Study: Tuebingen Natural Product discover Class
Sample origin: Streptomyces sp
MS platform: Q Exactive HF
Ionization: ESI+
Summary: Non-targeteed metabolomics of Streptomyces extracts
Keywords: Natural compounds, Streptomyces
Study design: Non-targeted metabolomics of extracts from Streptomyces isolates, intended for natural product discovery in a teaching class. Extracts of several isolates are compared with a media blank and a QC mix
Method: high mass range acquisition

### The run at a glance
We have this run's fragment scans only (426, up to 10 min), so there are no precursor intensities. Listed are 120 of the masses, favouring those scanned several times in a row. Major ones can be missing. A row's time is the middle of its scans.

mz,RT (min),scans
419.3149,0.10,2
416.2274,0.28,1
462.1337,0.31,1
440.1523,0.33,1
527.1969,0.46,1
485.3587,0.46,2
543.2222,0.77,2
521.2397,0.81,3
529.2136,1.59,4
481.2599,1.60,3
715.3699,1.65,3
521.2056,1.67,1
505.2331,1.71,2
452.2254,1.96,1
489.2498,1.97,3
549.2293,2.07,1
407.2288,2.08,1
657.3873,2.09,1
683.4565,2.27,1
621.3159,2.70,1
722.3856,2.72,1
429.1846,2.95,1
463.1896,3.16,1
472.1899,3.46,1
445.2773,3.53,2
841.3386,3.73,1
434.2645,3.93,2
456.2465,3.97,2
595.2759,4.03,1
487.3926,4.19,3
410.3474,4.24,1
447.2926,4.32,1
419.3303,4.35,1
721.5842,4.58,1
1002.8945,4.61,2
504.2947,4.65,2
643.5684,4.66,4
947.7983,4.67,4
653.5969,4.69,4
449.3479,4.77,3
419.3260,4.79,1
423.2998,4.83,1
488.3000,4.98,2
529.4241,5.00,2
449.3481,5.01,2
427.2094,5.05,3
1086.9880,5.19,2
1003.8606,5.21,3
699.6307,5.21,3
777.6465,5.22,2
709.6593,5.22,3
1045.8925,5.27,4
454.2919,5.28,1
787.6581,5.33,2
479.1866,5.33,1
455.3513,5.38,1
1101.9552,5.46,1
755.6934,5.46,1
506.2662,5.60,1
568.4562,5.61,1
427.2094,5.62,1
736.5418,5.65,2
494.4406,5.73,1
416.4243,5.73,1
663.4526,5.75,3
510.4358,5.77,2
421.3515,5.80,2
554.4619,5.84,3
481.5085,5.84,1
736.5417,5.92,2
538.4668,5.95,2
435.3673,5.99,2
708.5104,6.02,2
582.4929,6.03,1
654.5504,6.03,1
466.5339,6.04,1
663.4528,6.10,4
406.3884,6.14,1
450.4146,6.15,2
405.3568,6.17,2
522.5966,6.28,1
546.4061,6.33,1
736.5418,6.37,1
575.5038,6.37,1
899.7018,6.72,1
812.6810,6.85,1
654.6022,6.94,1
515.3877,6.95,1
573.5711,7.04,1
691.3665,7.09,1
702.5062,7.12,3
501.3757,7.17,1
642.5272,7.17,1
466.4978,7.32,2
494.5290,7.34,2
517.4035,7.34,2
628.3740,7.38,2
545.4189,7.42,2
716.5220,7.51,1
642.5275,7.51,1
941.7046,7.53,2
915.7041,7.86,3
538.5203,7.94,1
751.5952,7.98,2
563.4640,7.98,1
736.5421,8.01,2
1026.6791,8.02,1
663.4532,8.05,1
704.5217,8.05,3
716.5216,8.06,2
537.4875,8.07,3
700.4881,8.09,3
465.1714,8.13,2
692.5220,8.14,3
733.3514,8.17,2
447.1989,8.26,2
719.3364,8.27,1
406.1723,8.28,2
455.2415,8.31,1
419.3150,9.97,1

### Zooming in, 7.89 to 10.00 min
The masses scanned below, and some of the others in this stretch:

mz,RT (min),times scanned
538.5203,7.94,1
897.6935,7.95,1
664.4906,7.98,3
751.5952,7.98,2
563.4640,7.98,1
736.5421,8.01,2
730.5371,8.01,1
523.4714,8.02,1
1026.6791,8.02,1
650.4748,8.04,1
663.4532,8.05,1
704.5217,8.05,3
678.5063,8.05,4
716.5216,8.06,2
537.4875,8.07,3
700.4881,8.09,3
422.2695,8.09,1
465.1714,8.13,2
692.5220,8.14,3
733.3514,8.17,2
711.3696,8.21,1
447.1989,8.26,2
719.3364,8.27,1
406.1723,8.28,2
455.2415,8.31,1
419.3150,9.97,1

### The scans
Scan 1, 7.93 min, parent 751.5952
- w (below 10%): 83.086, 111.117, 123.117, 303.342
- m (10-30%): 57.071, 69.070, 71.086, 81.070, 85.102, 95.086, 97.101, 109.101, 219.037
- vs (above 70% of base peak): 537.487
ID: Tentatively CCCCCCCCCCCCCCCCCC(=O)OCC(COP(=O)(O)OCN)OC(=O)CCCCCCCCCCCCCCCCC or a related isomer (C40H80NO8P, [M+NH4]+). Estimated probability 0.51.
Peak assignments: 57.071 C4H9+; 69.070 C5H9+; 71.086 C5H11+; 81.070 C6H9+; 83.086 C6H11+; 85.102 C6H13+; 95.086 C7H11+; 97.101 C7H13+; 109.101 C8H13+; 111.117 C8H15+; 123.117 C9H15+; 537.487 C34H65O4+

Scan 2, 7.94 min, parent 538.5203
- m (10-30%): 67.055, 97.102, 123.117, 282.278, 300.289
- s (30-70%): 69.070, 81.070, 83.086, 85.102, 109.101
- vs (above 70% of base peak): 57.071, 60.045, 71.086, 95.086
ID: Likely formula C34H67NO3 ([M+H]+, ion C34H68NO3+). Estimated probability 0.94.
Peak assignments: 57.071 C4H9+; 60.045 C2H6NO+; 67.055 C5H7+; 69.070 C5H9+; 71.086 C5H11+; 81.070 C6H9+; 83.086 C6H11+; 85.102 C6H13+; 95.086 C7H11+; 97.102 C7H13+; 109.101 C8H13+; 123.117 C9H15+; 300.289 C18H38NO2+
Structure candidates for C34H67NO3 [M+H]+, most likely first: 0.10 2-(hexadecanoylamino)ethyl hexadecanoate, CCCCCCCCCCCCCCCC(=O)NCCOC(=O)CCCCCCCCCCCCCCC; 0.90 none of these

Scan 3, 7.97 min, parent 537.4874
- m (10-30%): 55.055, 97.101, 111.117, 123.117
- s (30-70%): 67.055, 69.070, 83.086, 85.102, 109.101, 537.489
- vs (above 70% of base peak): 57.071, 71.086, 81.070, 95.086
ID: Tentative composition C34H65O4+.
Peak assignments: 55.055 C4H7+; 57.071 C4H9+; 67.055 C5H7+; 69.070 C5H9+; 71.086 C5H11+; 81.070 C6H9+; 83.086 C6H11+; 85.102 C6H13+; 95.086 C7H11+; 97.101 C7H13+; 109.101 C8H13+; 111.117 C8H15+; 123.117 C9H15+; 537.489 C34H65O4+ precursor

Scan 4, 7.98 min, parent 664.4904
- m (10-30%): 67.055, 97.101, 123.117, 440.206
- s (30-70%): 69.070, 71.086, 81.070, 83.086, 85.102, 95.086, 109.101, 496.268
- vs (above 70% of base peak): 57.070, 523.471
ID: Fragments are those of a phosphatidylethanolamine. Mass fits PE 30:0, C35H70NO8P, as [M+H]+. Only the total of carbons and double bonds is known.
Peak assignments: 57.070 C4H9+; 67.055 C5H7+; 69.070 C5H9+; 71.086 C5H11+; 81.070 C6H9+; 83.086 C6H11+; 85.102 C6H13+; 95.086 C7H11+; 97.101 C7H13+; 109.101 C8H13+; 123.117 C9H15+

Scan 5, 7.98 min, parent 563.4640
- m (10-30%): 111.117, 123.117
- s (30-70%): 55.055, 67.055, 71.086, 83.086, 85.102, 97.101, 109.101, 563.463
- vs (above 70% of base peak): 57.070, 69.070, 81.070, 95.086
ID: By mass alone: 123.117 C9H15+, 111.117 C8H15+, 109.101 C8H13+, 97.101 C7H13+, 95.086 C7H11+, 85.102 C6H13+, 83.086 C6H11+, 81.070 C6H9+, 71.086 C5H11+, 69.070 C5H9+, 67.055 C5H7+. Tentative formulas, best first: C33H64NaO5+ 0.15.

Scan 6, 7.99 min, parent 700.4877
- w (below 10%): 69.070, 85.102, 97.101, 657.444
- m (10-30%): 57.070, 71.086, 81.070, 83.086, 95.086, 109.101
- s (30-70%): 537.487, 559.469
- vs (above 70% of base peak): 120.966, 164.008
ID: Composition C36H72NNaO8P+; not identified further. Estimated probability 0.99. Class: Glycerophospholipids.
Peak assignments: 57.070 C4H9+; 69.070 C5H9+; 71.086 C5H11+; 81.070 C6H9+; 83.086 C6H11+; 85.102 C6H13+; 95.086 C7H11+; 97.101 C7H13+; 109.101 C8H13+; 164.008 C2H8NNaO4P+; 559.469 C34H64NaO4+ (C2H8NO4P lost)

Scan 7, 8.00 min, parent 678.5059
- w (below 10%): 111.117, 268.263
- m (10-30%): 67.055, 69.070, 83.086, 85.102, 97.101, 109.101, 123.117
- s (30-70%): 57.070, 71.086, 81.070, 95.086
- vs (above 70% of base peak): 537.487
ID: PE 31:0, C36H72NO8P, [M+H]+; phosphatidylethanolamine by its class-specific fragments. Only the total of carbons and double bonds is known.
Peak assignments: 57.070 C4H9+; 67.055 C5H7+; 69.070 C5H9+; 71.086 C5H11+; 81.070 C6H9+; 83.086 C6H11+; 85.102 C6H13+; 95.086 C7H11+; 97.101 C7H13+; 109.101 C8H13+; 111.117 C8H15+; 123.117 C9H15+; 268.263 C17H34NO+; 537.487 C34H65O4+ (C2H8NO4P lost)

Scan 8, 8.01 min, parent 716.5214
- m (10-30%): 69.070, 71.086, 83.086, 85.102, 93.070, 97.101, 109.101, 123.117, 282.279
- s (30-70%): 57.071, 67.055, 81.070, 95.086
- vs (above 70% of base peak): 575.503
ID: PE 34:2, C39H74NO8P, [M+H]+; phosphatidylethanolamine by its class-specific fragments.
Peak assignments: 57.071 C4H9+; 67.055 C5H7+; 69.070 C5H9+; 71.086 C5H11+; 81.070 C6H9+; 83.086 C6H11+; 85.102 C6H13+; 93.070 C7H9+; 95.086 C7H11+; 97.101 C7H13+; 109.101 C8H13+; 123.117 C9H15+; 282.279 C18H36NO+; 575.503 C37H67O4+ (C2H8NO4P lost)

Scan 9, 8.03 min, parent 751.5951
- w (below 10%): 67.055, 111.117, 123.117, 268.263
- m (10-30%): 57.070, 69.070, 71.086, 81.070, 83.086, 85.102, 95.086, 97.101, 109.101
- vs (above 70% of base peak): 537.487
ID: Tentative composition C40H84N2O8P+. Estimated probability 0.81.
Peak assignments: 57.070 C4H9+; 67.055 C5H7+; 69.070 C5H9+; 71.086 C5H11+; 81.070 C6H9+; 83.086 C6H11+; 85.102 C6H13+; 95.086 C7H11+; 97.101 C7H13+; 109.101 C8H13+; 111.117 C8H15+; 123.117 C9H15+

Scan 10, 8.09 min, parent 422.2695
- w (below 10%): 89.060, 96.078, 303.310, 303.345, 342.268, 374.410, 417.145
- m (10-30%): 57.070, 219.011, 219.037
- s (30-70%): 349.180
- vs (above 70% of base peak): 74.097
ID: By mass alone: 89.060 C4H9O2+, 74.097 C4H12N+, 57.070 C4H9+. Tentative formulas, best first: C27H36NO3+ 0.22.

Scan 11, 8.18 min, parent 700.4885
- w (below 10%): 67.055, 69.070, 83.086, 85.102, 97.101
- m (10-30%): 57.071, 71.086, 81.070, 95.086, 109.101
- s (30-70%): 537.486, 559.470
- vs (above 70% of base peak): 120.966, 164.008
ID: Composition C36H72NNaO8P+; not identified further. Estimated probability 0.99. Class: Glycerophospholipids.
Peak assignments: 57.071 C4H9+; 67.055 C5H7+; 69.070 C5H9+; 71.086 C5H11+; 81.070 C6H9+; 83.086 C6H11+; 85.102 C6H13+; 95.086 C7H11+; 97.101 C7H13+; 109.101 C8H13+; 164.008 C2H8NNaO4P+; 537.486 C32H66NaO4+ (C4H6NO4P lost); 559.470 C34H64NaO4+ (C2H8NO4P lost)

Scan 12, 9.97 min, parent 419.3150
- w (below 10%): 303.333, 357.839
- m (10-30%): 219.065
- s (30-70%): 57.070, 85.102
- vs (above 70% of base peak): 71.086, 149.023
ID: Likely formula C26H42O4 ([M+H]+, ion C26H43O4+). Estimated probability 0.97. Class: Benzene and substituted derivatives.
Peak assignments: 57.070 C4H9+; 71.086 C5H11+; 85.102 C6H13+; 149.023 C8H5O3+

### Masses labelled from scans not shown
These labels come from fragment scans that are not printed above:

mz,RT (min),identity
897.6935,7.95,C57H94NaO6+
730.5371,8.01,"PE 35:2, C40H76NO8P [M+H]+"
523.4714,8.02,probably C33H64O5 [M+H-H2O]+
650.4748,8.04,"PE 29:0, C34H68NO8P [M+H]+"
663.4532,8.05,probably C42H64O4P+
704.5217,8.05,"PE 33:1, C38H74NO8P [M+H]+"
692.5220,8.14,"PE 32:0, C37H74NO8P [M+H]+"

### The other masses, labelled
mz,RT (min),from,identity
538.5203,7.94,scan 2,probably C34H67NO3 [M+H]+
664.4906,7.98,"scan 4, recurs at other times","PE 30:0, C35H70NO8P [M+H]+ (perhaps background, or a peak's tail)"
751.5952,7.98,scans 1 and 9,"tentatively CCCCCCCCCCCCCCCCCC(=O)OCC(COP(=O)(O)OCN)OC(=O)CCCCCCCCCCCCCCCCC or an isomer, C40H80NO8P [M+NH4]+"
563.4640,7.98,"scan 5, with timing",probably [M+Na]+ of the molecule that gives 523.4714 (C33H64O5)
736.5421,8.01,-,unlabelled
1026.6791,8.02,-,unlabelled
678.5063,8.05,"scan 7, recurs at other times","PE 31:0, C36H72NO8P [M+H]+ (perhaps background, or a peak's tail)"
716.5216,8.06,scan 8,"PE 34:2, C39H74NO8P [M+H]+"
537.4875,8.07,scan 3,tentatively C34H65O4+
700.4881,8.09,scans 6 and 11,C36H72NNaO8P+
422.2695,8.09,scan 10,unlabelled
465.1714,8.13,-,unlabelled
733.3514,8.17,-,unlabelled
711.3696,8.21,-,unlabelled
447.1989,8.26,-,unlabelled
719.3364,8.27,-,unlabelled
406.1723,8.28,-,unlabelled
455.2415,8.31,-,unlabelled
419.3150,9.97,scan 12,probably C26H42O4 [M+H]+

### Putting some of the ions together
- At 8.02 min, 2 masses probably come from one molecule, C33H64O5: 523.4714 [M+H-H2O]+ and 563.4640 [M+Na]+.